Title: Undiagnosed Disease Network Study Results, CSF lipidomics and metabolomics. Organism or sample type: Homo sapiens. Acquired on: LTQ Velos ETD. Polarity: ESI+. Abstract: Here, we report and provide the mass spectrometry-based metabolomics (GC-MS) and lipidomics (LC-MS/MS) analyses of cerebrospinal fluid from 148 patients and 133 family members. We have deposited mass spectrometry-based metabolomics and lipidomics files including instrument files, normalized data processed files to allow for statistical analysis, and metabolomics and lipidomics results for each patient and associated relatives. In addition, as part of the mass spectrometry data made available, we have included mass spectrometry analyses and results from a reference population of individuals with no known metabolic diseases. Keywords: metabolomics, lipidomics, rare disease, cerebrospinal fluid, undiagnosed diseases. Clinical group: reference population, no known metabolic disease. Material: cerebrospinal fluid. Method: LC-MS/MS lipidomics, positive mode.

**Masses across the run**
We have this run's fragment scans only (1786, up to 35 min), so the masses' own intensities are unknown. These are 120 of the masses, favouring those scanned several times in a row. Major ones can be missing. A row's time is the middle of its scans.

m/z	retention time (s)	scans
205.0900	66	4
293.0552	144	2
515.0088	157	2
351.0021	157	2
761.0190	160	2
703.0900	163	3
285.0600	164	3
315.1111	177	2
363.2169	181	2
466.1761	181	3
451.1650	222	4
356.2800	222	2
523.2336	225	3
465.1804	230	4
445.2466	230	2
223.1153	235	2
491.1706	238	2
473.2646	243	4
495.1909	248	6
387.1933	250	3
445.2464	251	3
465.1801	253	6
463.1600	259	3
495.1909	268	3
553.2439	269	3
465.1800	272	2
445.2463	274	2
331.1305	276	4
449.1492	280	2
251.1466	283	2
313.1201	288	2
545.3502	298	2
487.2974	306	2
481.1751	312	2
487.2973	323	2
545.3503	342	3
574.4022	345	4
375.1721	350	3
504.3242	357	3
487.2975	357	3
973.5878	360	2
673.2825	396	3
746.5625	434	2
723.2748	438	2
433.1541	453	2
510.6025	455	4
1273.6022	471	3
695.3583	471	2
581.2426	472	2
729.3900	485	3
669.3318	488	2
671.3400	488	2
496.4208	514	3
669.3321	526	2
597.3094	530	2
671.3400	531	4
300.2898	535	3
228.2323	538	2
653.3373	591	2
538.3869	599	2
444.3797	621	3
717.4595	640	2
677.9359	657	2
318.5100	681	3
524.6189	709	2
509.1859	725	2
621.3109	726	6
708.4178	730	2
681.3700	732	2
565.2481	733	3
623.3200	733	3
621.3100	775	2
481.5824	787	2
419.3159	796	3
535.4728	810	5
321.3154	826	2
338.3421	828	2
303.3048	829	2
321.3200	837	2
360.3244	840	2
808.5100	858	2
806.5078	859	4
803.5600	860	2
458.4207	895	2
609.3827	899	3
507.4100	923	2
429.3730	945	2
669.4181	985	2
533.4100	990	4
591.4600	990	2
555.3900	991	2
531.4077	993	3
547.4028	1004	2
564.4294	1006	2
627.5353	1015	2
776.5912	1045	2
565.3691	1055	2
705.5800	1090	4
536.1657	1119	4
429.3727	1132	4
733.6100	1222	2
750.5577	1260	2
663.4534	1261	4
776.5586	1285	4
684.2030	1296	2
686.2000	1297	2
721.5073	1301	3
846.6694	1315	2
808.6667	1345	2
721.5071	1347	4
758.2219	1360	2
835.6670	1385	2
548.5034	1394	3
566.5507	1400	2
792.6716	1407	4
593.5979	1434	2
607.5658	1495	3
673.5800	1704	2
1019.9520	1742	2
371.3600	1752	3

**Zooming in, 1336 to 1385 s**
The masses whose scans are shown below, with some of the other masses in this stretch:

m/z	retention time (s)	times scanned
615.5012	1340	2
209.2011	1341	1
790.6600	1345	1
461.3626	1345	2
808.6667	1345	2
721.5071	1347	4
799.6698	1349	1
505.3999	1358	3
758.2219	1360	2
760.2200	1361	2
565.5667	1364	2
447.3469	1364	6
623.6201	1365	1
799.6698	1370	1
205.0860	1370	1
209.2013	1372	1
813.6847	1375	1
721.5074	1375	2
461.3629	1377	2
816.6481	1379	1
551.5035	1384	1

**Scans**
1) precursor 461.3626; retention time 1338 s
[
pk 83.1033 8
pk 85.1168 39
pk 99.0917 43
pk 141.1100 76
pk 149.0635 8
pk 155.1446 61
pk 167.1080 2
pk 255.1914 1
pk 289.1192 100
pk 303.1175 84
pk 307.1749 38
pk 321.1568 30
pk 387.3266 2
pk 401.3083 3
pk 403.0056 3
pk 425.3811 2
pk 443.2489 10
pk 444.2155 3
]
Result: Ion formula C29H49O4+; adduct and structure open. This scan alone may not settle the call. Some main peaks are unassigned, so the spectrum may be mixed.

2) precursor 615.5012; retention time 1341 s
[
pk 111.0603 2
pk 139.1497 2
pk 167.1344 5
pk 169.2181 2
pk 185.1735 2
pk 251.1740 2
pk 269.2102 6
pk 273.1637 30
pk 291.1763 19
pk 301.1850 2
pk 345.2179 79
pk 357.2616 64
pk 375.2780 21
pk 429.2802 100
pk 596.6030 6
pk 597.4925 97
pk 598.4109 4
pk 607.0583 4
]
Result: Ion formula C36H71O5S+; adduct and structure open. This scan alone may not settle the call.

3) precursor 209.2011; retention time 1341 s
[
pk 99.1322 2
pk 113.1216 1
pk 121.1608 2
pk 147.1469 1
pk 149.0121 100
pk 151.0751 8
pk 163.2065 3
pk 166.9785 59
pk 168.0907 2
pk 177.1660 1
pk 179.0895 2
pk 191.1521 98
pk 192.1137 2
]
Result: Ion formula C13H25N2+; adduct and structure open. This scan alone may not settle the call. Some main peaks are unassigned, so the spectrum may be mixed.

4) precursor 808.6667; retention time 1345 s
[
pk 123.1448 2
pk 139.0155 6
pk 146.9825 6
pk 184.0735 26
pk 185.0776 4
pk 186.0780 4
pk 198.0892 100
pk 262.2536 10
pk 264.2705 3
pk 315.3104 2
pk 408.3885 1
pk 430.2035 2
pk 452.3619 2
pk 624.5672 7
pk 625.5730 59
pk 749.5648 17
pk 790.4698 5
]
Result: Ion formula C48H90NO8+; adduct and structure open. This scan alone may not settle the call. (p = 0.92).
Peak assignments:
m/z 198.0892 C10H14O4+•
m/z 262.2536 C18H32N+

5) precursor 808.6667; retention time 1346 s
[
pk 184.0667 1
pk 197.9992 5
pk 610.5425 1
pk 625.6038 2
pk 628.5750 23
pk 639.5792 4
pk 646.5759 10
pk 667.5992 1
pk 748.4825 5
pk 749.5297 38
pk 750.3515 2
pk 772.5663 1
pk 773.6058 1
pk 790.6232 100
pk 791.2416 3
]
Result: Ion formula probably C48H90NO8+. This scan alone may not settle the call. Some main peaks are unassigned, so the spectrum may be mixed.

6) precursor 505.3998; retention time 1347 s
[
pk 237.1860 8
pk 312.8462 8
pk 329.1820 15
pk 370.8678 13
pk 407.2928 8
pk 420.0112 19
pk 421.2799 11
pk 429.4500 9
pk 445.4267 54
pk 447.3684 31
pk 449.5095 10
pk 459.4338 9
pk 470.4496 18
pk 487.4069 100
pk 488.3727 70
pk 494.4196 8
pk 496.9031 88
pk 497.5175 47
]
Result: Ion formula probably C30H53N2O4+. This scan alone may not settle the call.

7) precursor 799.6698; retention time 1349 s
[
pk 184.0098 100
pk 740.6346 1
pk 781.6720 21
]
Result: Ion formula C46H92N2O6P+; adduct and structure open. This scan alone may not settle the call.

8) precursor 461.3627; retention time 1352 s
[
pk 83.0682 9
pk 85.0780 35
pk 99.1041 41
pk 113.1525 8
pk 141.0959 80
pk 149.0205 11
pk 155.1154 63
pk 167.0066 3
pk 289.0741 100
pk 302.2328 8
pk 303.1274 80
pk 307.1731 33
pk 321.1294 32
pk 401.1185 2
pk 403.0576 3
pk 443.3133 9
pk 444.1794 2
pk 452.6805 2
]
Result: Ion formula probably C29H49O4+. This scan alone may not settle the call. Some main peaks are unassigned, so the spectrum may be mixed.

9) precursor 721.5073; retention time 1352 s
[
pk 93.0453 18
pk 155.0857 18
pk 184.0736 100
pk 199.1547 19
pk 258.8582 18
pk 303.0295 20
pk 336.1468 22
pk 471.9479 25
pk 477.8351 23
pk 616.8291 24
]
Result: Low-mass fragments fit 155.0857 C12H11+, 93.0453 C5H5N2+.

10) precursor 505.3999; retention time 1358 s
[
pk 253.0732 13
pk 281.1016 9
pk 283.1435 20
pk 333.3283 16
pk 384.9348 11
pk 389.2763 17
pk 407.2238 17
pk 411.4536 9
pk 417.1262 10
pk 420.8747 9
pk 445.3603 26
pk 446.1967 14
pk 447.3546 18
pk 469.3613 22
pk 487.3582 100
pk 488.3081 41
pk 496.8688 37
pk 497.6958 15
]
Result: Ion formula probably C30H53N2O4+. This scan alone may not settle the call.

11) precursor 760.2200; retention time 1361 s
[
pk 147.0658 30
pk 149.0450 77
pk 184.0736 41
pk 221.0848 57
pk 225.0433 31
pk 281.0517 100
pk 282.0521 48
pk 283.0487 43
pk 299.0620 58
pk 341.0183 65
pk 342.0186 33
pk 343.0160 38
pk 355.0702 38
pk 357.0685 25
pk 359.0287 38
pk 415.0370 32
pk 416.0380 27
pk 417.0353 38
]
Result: Low-mass fragments fit 149.0450 C5H9O5+, 147.0658 C6H11O4+.

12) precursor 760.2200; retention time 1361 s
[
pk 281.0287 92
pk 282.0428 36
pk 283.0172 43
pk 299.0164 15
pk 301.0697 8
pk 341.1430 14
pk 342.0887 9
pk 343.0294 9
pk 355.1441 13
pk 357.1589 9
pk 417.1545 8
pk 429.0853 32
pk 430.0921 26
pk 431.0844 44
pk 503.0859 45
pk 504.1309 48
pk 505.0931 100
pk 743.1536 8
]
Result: Likely siloxane background ion. This scan alone may not settle the call. (p = 0.93)

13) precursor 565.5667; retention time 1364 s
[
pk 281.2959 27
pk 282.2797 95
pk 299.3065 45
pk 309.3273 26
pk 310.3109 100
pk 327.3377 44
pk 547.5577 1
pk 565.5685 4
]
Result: Likely N-[2-(hexadecanoylamino)ethyl]octadecanamide, CCCCCCCCCCCCCCCCCC(=O)NCCNC(=O)CCCCCCCCCCCCCCC or a close isomer (C36H72N2O2, [M+H]+). (p = 0.73).
Peak assignments:
m/z 281.2959 C18H37N2+
m/z 282.2797 C18H36NO+
m/z 299.3065 C18H39N2O+
m/z 309.3273 C20H41N2+
m/z 310.3109 C20H40NO+
m/z 327.3377 C20H43N2O+
m/z 565.5685 C36H73N2O2+ precursor

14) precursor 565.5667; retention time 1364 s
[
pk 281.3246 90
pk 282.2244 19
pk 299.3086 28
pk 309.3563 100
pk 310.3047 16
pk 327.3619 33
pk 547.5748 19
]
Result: Ion formula C36H73N2O2+; adduct and structure open. This scan alone may not settle the call. Some main peaks are unassigned, so the spectrum may be mixed.

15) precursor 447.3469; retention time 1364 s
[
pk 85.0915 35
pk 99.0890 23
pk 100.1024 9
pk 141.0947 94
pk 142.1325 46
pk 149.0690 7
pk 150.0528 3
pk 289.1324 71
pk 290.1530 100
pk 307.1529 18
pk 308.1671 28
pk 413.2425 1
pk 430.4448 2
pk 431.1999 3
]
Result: Ion formula probably C28H47O4+. Some main peaks are unassigned, so the spectrum may be mixed.

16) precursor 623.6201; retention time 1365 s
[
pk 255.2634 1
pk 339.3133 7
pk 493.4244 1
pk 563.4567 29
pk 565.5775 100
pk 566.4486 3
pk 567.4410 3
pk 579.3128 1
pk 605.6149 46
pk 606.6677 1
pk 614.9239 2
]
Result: Likely inorganic or metal-containing ion. (p = 0.80)

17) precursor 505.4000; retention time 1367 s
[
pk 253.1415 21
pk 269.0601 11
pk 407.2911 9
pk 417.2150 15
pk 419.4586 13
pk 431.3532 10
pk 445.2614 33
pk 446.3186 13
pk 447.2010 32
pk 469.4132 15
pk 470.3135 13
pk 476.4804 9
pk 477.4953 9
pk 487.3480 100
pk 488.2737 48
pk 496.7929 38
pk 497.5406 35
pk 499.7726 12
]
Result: Ion formula probably C30H53N2O4+. This scan alone may not settle the call.

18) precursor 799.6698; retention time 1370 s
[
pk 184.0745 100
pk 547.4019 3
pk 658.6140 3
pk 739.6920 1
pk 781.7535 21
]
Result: SM 41:2;O2, C46H91N2O6P, [M+H]+; sphingomyelin by its class-specific fragments. Sum composition; the individual chains are not resolved.
Peak assignments:
m/z 184.0745 C5H15NO4P+

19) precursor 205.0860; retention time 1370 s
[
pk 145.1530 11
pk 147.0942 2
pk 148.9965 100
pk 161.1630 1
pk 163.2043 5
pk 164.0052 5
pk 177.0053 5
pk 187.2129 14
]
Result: Ion formula probably C12H13O3+. This scan alone may not settle the call. Some main peaks are unassigned, so the spectrum may be mixed.

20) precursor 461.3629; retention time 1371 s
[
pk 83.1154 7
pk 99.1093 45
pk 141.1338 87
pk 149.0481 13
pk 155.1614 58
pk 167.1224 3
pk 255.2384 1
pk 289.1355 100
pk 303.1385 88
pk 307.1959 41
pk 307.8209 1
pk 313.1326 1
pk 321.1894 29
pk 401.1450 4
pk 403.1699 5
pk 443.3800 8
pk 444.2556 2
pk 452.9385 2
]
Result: Ion formula C29H49O4+; adduct and structure open. This scan alone may not settle the call. Some main peaks are unassigned, so the spectrum may be mixed.

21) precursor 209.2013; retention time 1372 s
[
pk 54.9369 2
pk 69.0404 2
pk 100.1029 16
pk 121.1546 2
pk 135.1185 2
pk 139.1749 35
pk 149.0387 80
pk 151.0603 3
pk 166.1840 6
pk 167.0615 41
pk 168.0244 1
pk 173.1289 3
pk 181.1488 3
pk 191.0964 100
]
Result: Ion formula C13H25N2+; adduct and structure open. This scan alone may not settle the call. Some main peaks are unassigned, so the spectrum may be mixed.

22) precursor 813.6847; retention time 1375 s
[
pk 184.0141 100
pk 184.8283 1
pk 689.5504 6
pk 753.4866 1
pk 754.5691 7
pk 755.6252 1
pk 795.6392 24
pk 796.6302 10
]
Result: Lipid SM 42:2;O2 (C47H93N2O6P, [M+H]+); chains and positions are not fixed. This scan alone may not settle the call. (p = 0.91)

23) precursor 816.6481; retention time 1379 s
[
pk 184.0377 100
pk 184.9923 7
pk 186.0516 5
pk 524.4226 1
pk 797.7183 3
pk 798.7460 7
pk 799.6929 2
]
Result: Ion formula probably C46H91NO8P+. This scan alone may not settle the call. (p = 0.72).
Peak assignments:
m/z 184.0377 C4H11NO5P+

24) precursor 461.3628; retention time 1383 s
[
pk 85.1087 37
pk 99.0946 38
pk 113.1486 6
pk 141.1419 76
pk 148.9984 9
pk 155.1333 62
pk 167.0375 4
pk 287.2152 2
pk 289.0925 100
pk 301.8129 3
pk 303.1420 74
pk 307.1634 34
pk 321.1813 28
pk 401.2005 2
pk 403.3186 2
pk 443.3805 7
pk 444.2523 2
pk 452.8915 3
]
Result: Ion formula C29H49O4+; adduct and structure open. This scan alone may not settle the call. Some main peaks are unassigned, so the spectrum may be mixed.

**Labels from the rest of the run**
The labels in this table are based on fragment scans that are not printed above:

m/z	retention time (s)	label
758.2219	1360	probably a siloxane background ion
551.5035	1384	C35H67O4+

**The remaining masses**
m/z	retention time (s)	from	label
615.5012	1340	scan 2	probably C36H71O5S+
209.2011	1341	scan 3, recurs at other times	probably C13H25N2+ (the spectrum may be mixed) (perhaps background, or a peak's tail)
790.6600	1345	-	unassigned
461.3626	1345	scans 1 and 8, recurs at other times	probably C29H49O4+ (the spectrum may be mixed) (perhaps background, or a peak's tail)
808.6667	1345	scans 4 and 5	probably C48H90NO8+
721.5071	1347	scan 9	unassigned
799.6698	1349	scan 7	probably C46H92N2O6P+
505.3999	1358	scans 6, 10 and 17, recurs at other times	tentatively C30H53N2O4+ (perhaps background, or a peak's tail)
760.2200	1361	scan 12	probably a siloxane background ion
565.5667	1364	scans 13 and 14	likely N-[2-(hexadecanoylamino)ethyl]octadecanamide or an isomer, C36H72N2O2 [M+H]+, usually a lab contaminant
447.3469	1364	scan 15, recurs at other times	tentatively C28H47O4+ (the spectrum may be mixed) (perhaps background, or a peak's tail)
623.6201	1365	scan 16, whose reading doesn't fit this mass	unassigned
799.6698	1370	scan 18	SM 41:2;O2, C46H91N2O6P [M+H]+
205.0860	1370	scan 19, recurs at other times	tentatively C12H13O3+ (the spectrum may be mixed) (perhaps background, or a peak's tail)
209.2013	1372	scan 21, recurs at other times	probably C13H25N2+ (the spectrum may be mixed) (perhaps background, or a peak's tail)
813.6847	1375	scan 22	likely SM 42:2;O2, C47H93N2O6P [M+H]+
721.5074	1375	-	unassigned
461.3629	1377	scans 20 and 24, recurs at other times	probably C29H49O4+ (the spectrum may be mixed) (perhaps background, or a peak's tail)
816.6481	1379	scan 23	tentatively C46H91NO8P+